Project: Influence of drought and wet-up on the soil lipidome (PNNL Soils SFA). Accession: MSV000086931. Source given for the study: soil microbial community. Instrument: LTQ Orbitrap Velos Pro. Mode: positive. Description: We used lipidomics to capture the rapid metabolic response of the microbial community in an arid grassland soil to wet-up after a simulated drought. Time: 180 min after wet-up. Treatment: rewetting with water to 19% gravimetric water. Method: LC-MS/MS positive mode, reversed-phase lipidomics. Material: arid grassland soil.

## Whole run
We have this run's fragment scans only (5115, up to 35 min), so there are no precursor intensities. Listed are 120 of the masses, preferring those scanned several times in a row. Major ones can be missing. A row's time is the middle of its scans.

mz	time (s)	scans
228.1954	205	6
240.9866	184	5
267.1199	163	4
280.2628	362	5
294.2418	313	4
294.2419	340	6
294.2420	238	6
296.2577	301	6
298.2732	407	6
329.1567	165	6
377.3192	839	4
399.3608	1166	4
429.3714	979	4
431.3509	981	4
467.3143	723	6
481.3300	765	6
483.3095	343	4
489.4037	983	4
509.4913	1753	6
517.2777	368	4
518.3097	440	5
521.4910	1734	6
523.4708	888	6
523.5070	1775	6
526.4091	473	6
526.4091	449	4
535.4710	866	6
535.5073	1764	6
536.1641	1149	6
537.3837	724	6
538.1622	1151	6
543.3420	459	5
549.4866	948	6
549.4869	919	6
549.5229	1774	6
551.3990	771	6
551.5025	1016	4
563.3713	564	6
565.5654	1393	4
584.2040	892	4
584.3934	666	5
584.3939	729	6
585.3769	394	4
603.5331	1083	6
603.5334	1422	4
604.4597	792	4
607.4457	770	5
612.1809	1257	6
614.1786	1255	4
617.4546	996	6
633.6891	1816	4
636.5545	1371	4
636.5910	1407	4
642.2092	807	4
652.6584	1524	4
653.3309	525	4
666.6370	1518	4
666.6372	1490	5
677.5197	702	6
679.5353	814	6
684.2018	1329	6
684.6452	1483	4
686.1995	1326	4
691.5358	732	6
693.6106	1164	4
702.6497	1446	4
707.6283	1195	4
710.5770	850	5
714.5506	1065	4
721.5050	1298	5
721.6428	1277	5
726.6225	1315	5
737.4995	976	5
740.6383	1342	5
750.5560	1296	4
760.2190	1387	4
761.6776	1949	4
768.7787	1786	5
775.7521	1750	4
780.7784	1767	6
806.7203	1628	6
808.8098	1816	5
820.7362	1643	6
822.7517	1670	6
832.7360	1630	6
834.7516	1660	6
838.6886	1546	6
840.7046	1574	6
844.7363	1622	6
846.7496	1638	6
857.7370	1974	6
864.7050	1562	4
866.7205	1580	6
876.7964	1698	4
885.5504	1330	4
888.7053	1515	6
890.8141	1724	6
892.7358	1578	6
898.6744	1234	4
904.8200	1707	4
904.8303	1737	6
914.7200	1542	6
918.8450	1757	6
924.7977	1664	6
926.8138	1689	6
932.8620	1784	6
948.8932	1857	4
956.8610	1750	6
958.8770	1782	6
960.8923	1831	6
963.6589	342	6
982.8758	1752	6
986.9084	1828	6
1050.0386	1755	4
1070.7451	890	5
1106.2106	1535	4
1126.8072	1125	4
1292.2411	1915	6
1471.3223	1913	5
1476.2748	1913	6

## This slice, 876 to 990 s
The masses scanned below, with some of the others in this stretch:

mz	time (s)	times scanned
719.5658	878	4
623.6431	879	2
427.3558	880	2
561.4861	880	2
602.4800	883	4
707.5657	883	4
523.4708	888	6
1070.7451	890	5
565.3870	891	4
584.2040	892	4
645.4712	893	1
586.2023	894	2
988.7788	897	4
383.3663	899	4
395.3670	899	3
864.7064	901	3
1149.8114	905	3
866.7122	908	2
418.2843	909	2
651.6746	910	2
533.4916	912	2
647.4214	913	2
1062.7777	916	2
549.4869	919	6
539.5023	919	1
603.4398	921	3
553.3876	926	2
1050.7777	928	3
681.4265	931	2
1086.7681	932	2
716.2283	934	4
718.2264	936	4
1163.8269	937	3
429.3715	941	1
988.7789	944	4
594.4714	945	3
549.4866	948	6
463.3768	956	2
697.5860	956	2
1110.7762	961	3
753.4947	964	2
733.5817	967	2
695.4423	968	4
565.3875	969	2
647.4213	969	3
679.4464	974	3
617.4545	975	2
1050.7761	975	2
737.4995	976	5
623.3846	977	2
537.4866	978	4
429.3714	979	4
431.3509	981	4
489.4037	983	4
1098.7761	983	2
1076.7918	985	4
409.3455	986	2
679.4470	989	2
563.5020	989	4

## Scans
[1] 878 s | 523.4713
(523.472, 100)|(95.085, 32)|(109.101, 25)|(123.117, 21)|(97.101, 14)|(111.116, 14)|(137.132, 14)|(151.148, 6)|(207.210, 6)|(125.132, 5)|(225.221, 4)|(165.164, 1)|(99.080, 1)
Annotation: Ion formula probably C33H63O4+.
Assigned peaks: m/z 95.085 C7H11+; m/z 97.101 C7H13+; m/z 109.101 C8H13+; m/z 111.116 C8H15+; m/z 123.117 C9H15+; m/z 125.132 C9H17+; m/z 137.132 C10H17+; m/z 151.148 C11H19+; m/z 207.210 C15H27+; m/z 225.221 C15H29O+; m/z 523.472 C33H63O4+ precursor

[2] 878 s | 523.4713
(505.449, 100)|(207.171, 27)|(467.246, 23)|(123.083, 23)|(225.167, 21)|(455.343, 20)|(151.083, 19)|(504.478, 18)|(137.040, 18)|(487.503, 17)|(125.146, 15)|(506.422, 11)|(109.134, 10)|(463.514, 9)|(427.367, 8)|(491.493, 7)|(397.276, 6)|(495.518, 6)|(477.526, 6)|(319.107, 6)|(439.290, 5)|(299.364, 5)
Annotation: Composition C33H63O4+; not identified further. A better scan would help confirm this.

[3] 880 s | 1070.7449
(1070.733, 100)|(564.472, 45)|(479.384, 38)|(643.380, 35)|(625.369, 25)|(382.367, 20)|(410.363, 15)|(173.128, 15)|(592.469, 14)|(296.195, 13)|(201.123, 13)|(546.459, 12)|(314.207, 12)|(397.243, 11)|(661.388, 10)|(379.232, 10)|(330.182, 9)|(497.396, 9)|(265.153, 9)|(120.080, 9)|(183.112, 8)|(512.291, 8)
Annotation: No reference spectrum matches. Formula: undetermined. Low-mass fragments fit 173.128 C8H17N2O2+, 120.080 C8H10N+.

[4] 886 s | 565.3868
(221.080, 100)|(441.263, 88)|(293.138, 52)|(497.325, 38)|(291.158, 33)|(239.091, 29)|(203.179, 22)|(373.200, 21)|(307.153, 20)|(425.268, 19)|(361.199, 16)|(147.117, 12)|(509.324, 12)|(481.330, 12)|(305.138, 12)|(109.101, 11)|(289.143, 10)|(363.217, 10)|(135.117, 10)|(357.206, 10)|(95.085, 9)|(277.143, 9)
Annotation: Ion formula probably C36H53O5+.
Assigned peaks: m/z 95.085 C7H11+; m/z 109.101 C8H13+; m/z 135.117 C10H15+; m/z 147.117 C11H15+; m/z 203.179 C15H23+; m/z 221.080 C12H13O4+; m/z 239.091 C12H15O5+; m/z 277.143 C16H21O4+; m/z 289.143 C17H21O4+; m/z 291.158 C17H23O4+; m/z 293.138 C16H21O5+; m/z 305.138 C17H21O5+; m/z 307.153 C17H23O5+; m/z 357.206 C22H29O4+; m/z 361.199 C21H29O5+; m/z 363.217 C21H31O5+; m/z 373.200 C22H29O5+; m/z 425.268 C27H37O4+; m/z 441.263 C27H37O5+; m/z 481.330 C31H45O4+; m/z 497.325 C31H45O5+; m/z 509.324 C32H45O5+

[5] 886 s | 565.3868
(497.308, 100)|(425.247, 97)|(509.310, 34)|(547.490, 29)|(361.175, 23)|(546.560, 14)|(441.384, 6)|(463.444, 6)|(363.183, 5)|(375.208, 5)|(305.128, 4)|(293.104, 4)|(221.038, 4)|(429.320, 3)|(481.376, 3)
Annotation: Ion formula probably C36H53O5+. A better scan would help confirm this. Some main peaks are unassigned, so the spectrum may be mixed.

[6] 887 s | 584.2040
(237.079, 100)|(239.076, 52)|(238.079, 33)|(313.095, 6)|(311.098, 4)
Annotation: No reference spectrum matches. Candidate ion formulas, none certain: C29H34N3O8S+, score 0.16.

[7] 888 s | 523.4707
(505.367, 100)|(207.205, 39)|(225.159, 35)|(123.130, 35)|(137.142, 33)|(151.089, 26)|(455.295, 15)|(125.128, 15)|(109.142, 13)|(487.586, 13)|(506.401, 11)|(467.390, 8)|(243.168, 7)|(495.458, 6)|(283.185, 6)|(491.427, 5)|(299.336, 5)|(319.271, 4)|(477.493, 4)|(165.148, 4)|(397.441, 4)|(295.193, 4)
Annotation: Composition C33H63O4+; not identified further. A better scan would help confirm this.

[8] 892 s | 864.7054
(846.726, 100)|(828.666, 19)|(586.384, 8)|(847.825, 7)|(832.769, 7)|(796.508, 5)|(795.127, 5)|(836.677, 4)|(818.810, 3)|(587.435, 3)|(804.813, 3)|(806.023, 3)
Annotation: Ion formula probably C55H94NO6+.

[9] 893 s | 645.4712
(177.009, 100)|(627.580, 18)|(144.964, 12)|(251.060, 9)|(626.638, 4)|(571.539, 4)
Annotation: Ion formula probably C39H65O7+. A better scan would help confirm this. Some main peaks are unassigned, so the spectrum may be mixed.

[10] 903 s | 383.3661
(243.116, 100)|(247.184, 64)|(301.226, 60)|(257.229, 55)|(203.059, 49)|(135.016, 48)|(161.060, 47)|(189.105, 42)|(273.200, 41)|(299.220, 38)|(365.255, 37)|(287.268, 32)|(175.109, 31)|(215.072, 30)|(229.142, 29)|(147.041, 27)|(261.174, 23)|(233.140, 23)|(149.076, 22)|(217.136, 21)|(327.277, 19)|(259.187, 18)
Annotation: Composition C28H47+; not identified further. A better scan would help confirm this. Some main peaks are unassigned, so the spectrum may be mixed.

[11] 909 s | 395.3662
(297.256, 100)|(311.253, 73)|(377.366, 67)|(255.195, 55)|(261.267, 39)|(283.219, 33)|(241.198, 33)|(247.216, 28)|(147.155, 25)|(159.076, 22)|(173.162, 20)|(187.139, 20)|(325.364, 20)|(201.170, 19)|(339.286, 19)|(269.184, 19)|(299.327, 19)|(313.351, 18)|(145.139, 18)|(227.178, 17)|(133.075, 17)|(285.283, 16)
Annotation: Ion formula probably C29H47+. Some main peaks are unassigned, so the spectrum may be mixed.

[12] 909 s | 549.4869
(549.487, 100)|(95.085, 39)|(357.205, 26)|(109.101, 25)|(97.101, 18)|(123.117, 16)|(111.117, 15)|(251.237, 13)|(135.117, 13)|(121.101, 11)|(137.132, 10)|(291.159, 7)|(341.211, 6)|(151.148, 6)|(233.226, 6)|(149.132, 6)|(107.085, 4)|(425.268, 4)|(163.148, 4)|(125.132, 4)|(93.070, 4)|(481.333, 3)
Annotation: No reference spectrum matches. Formula: undetermined. Low-mass fragments fit 163.148 C12H19+, 151.148 C11H19+, 149.132 C11H17+, 137.132 C10H17+, 135.117 C10H15+, 125.132 C9H17+, 123.117 C9H15+, 121.101 C9H13+, 111.117 C8H15+, 109.101 C8H13+, 107.085 C8H11+, 97.101 C7H13+, 95.085 C7H11+, 93.070 C7H9+.

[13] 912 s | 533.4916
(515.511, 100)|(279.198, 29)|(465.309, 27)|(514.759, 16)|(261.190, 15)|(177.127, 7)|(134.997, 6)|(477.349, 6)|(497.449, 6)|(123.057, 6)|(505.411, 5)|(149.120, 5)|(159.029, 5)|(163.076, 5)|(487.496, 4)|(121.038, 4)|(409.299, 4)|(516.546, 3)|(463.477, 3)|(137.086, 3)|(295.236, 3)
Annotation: Ion formula probably C35H65O3+. A better scan would help confirm this. Some main peaks are unassigned, so the spectrum may be mixed.

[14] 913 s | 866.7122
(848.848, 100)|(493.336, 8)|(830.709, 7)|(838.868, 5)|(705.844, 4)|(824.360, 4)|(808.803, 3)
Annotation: Ion formula probably C55H94NO6+. What was isolated is the M+2 isotope of that ion.

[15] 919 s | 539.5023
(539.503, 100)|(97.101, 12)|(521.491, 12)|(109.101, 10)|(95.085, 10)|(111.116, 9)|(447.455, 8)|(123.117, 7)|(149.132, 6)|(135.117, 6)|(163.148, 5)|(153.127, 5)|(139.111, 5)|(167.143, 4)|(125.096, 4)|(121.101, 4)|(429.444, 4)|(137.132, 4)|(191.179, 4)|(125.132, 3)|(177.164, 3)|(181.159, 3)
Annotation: Composition C34H67O4+; not identified further.
Assigned peaks: m/z 95.085 C7H11+; m/z 97.101 C7H13+; m/z 109.101 C8H13+; m/z 111.116 C8H15+; m/z 121.101 C9H13+; m/z 123.117 C9H15+; m/z 125.096 C8H13O+; m/z 125.132 C9H17+; m/z 135.117 C10H15+; m/z 137.132 C10H17+; m/z 139.111 C9H15O+; m/z 149.132 C11H17+; m/z 153.127 C10H17O+; m/z 163.148 C12H19+; m/z 167.143 C11H19O+; m/z 177.164 C13H21+; m/z 181.159 C12H21O+; m/z 191.179 C14H23+; m/z 429.444 C31H57+; m/z 447.455 C31H59O+; m/z 521.491 C34H65O3+; m/z 539.503 C34H67O4+ precursor

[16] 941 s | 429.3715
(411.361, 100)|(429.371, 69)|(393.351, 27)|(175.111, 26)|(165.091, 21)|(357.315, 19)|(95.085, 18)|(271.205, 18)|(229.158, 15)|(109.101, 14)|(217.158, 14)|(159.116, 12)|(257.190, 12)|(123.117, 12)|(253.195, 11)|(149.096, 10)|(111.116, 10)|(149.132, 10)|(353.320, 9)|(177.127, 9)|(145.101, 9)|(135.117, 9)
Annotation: Likely formula C29H48O2 ([M+H]+, ion C29H49O2+).
Possible structures for C29H48O2 [M+H]+ (probability): CCC(CCC(C)C1CCC2C3C(=O)C=C4CC(O)CCC4(C)C3CCC12C)C(C)C (0.12); CCC(CCC(C)C1CCC2C3C(C=O)=C4CC(O)CCC4(C)C3CCC12C)C(C)C (0.08); Stigmastane-3,6-dione, CCC(CCC(C)C1CCC2C3CC(=O)C4CC(=O)CCC4(C)C3CCC12C)C(C)C (0.04); none of these (0.76)
Assigned peaks: m/z 95.085 C7H11+; m/z 109.101 C8H13+; m/z 111.116 C8H15+; m/z 123.117 C9H15+; m/z 135.117 C10H15+; m/z 145.101 C11H13+; m/z 149.096 C10H13O+; m/z 149.132 C11H17+; m/z 159.116 C12H15+; m/z 165.091 C10H13O2+; m/z 175.111 C12H15O+; m/z 177.127 C12H17O+; m/z 217.158 C15H21O+; m/z 229.158 C16H21O+; m/z 257.190 C18H25O+; m/z 271.205 C19H27O+; m/z 353.320 C26H41+; m/z 357.315 C25H41O+; m/z 393.351 C29H45+; m/z 411.361 C29H47O+; m/z 429.371 C29H49O2+ precursor

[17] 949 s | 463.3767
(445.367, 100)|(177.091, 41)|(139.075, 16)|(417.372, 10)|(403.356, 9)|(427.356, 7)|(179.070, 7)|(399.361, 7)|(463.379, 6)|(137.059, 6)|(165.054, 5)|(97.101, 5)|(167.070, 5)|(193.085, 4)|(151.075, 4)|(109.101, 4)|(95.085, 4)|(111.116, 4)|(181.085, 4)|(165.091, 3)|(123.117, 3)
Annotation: Likely formula C29H50O4 ([M+H]+, ion C29H51O4+).
Possible structures for C29H50O4 [M+H]+ (probability): CC1=C(C)C(=O)C2(CCC(C)(O)CCCC(C)CCCC(C)CCCC(C)C)OC2(C)C1=O (0.12); Alpha-Tocospiro A, CC(=O)C1(O)C(C)=C(C)C(=O)C12CCC(C)(CCCC(C)CCCC(C)CCCC(C)C)O2 (0.11); CC1=C(CCC(C)(O)CCCC(C)CCCC(C)CCCC(C)C)C(=O)C2(C)OC2(C)C1=O (0.11); CC(=O)C12OC(C)(CCCC(C)CCCC(C)CCCC(C)C)CCC1(O)C(=O)C(C)=C2C (0.05); CC1=C2CCC(C)(CCCC(C)CCCC(C)CCCC(C)C)OC23OC3(C)C(C)(O)C1=O (0.03); none of these (0.58)
Assigned peaks: m/z 95.085 C7H11+; m/z 97.101 C7H13+; m/z 109.101 C8H13+; m/z 111.116 C8H15+; m/z 137.059 C8H9O2+; m/z 139.075 C8H11O2+; m/z 151.075 C9H11O2+; m/z 165.054 C9H9O3+; m/z 167.070 C9H11O3+; m/z 177.091 C11H13O2+; m/z 179.070 C10H11O3+; m/z 193.085 C11H13O3+; m/z 399.361 C28H47O+; m/z 403.356 C27H47O2+; m/z 417.372 C28H49O2+; m/z 427.356 C29H47O2+; m/z 445.367 C29H49O3+; m/z 463.379 C29H51O4+ precursor

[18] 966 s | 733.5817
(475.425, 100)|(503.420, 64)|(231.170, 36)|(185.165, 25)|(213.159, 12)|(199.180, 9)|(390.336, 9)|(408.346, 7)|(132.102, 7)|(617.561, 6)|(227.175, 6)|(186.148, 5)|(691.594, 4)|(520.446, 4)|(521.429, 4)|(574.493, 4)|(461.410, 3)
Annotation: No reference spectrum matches. Candidate ion formulas, none certain: C40H82N2O7P+, score 0.40; C42H77N4O6+, score 0.17. Low-mass fragments fit 132.102 C6H14NO2+.

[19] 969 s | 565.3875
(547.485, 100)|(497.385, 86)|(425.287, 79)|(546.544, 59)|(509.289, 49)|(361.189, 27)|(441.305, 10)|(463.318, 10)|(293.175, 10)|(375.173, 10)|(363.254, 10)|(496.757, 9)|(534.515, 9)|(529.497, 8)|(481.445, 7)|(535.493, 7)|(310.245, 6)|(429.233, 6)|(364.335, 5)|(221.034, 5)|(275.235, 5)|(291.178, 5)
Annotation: Ion formula probably C36H53O5+. A better scan would help confirm this. Some main peaks are unassigned, so the spectrum may be mixed.

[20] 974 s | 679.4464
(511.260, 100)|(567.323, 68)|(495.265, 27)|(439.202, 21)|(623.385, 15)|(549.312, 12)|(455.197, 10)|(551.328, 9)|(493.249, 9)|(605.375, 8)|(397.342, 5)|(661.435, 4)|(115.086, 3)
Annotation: Ion formula probably C42H64O5P+.
Possible structures for C42H63O5P [M+H]+ (probability): CC(C)(C)c1ccc(OP(=O)(Oc2ccc(C(C)(C)C)cc2C(C)(C)C)Oc2ccc(C(C)(C)CO)cc2C(C)(C)C)c(C(C)(C)C)c1 (in silico) (0.14); none of these (0.86)
Assigned peaks: m/z 439.202 C26H32O4P+; m/z 455.197 C26H32O5P+; m/z 493.249 C30H38O4P+; m/z 495.265 C30H40O4P+; m/z 511.260 C30H40O5P+; m/z 549.312 C34H46O4P+; m/z 551.328 C34H48O4P+; m/z 567.323 C34H48O5P+; m/z 605.375 C38H54O4P+; m/z 623.385 C38H56O5P+

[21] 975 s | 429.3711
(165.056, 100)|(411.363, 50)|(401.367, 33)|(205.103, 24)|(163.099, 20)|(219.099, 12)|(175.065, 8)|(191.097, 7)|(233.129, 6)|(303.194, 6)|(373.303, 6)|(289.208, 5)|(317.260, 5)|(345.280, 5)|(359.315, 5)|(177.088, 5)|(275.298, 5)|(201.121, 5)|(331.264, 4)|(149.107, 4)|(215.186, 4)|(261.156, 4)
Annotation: Ion formula probably C29H49O2+. Some main peaks are unassigned, so the spectrum may be mixed.

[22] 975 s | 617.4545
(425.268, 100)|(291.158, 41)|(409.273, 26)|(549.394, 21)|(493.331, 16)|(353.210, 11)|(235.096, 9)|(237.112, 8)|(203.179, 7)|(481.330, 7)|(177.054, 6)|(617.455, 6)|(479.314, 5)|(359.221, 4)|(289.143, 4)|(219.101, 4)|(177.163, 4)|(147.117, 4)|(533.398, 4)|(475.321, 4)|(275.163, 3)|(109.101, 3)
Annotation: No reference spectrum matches. Candidate ion formulas, none certain: C41H61O4+, score 0.88. If right, neutral C41H60O4, [M+H]+. If C41H61O4+: fragment formulas: 549.394 C36H53O4+, 533.398 C36H53O3+, 493.331 C32H45O4+, 481.330 C31H45O4+, 479.314 C31H43O4+, 425.268 C27H37O4+, 409.273 C27H37O3+, 359.221 C22H31O4+, 353.210 C23H29O3+, 291.158 C17H23O4+, 289.143 C17H21O4+, 237.112 C13H17O4+, 235.096 C13H15O4+, 219.101 C13H15O3+, 203.179 C15H23+, 177.163 C13H21+, 177.054 C10H9O3+, 147.117 C11H15+. Neutral losses: C5H8 to 549.394.

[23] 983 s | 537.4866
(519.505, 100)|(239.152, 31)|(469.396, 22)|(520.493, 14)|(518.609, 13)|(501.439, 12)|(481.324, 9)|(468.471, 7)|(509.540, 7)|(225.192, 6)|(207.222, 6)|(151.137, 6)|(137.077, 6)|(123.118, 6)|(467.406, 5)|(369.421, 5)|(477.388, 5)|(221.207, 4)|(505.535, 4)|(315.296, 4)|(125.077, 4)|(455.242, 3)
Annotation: Composition C34H65O4+; not identified further. A better scan would help confirm this.

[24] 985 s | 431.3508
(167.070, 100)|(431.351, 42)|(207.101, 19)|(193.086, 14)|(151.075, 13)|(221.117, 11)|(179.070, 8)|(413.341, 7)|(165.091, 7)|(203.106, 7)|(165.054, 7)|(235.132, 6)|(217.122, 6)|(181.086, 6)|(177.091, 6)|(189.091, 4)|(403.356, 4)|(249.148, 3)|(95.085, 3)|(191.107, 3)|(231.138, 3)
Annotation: Composition C28H47O3+; not identified further.
Assigned peaks: m/z 151.075 C9H11O2+; m/z 165.054 C9H9O3+; m/z 165.091 C10H13O2+; m/z 167.070 C9H11O3+; m/z 177.091 C11H13O2+; m/z 179.070 C10H11O3+; m/z 181.086 C10H13O3+; m/z 189.091 C12H13O2+; m/z 193.086 C11H13O3+; m/z 203.106 C13H15O2+; m/z 207.101 C12H15O3+; m/z 217.122 C14H17O2+; m/z 221.117 C13H17O3+; m/z 235.132 C14H19O3+; m/z 413.341 C28H45O2+; m/z 431.351 C28H47O3+ precursor

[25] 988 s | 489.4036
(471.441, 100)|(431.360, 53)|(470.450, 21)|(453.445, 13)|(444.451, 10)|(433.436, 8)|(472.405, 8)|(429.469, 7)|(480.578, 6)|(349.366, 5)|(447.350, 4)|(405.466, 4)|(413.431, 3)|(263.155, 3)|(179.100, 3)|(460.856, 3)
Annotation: Ion formula probably C30H53N2O3+. A better scan would help confirm this.

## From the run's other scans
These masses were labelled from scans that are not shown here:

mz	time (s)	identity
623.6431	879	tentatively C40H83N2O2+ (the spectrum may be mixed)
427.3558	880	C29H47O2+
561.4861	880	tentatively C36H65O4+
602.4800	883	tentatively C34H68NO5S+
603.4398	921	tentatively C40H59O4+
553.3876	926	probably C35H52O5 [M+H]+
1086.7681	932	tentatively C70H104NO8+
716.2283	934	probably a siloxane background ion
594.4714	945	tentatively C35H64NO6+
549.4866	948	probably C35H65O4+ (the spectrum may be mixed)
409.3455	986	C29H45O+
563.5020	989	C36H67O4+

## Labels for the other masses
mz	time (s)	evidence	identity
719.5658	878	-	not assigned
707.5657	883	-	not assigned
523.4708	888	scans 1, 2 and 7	tentatively C33H63O4+
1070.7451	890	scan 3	not assigned
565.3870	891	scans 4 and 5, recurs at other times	tentatively C36H53O5+ (perhaps background, or a peak's tail)
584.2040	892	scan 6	not assigned
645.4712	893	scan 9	tentatively C39H65O7+ (the spectrum may be mixed)
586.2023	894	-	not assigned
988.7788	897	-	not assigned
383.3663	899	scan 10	probably C28H47+ (the spectrum may be mixed)
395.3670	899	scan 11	tentatively C29H47+ (the spectrum may be mixed)
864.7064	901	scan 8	tentatively C55H94NO6+
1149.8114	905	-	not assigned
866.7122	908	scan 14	perhaps an isotope peak of C55H94NO6+
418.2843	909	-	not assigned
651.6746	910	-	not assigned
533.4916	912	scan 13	tentatively C35H65O3+ (the spectrum may be mixed)
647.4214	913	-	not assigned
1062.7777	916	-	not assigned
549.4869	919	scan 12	not assigned
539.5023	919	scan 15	C34H67O4+
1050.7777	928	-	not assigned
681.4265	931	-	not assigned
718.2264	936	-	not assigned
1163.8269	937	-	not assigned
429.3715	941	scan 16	probably C29H48O2 [M+H]+
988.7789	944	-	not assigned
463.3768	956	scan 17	probably C29H50O4 [M+H]+
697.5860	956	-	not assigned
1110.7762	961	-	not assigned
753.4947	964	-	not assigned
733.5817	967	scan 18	not assigned
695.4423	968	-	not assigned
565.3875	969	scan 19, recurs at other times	tentatively C36H53O5+ (the spectrum may be mixed) (perhaps background, or a peak's tail)
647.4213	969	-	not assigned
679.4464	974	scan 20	tentatively C42H64O5P+
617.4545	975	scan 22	not assigned
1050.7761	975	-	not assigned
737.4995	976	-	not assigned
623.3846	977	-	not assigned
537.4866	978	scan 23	probably C34H65O4+
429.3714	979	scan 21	tentatively C29H49O2+ (the spectrum may be mixed)
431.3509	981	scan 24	C28H47O3+
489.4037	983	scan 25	tentatively C30H53N2O3+
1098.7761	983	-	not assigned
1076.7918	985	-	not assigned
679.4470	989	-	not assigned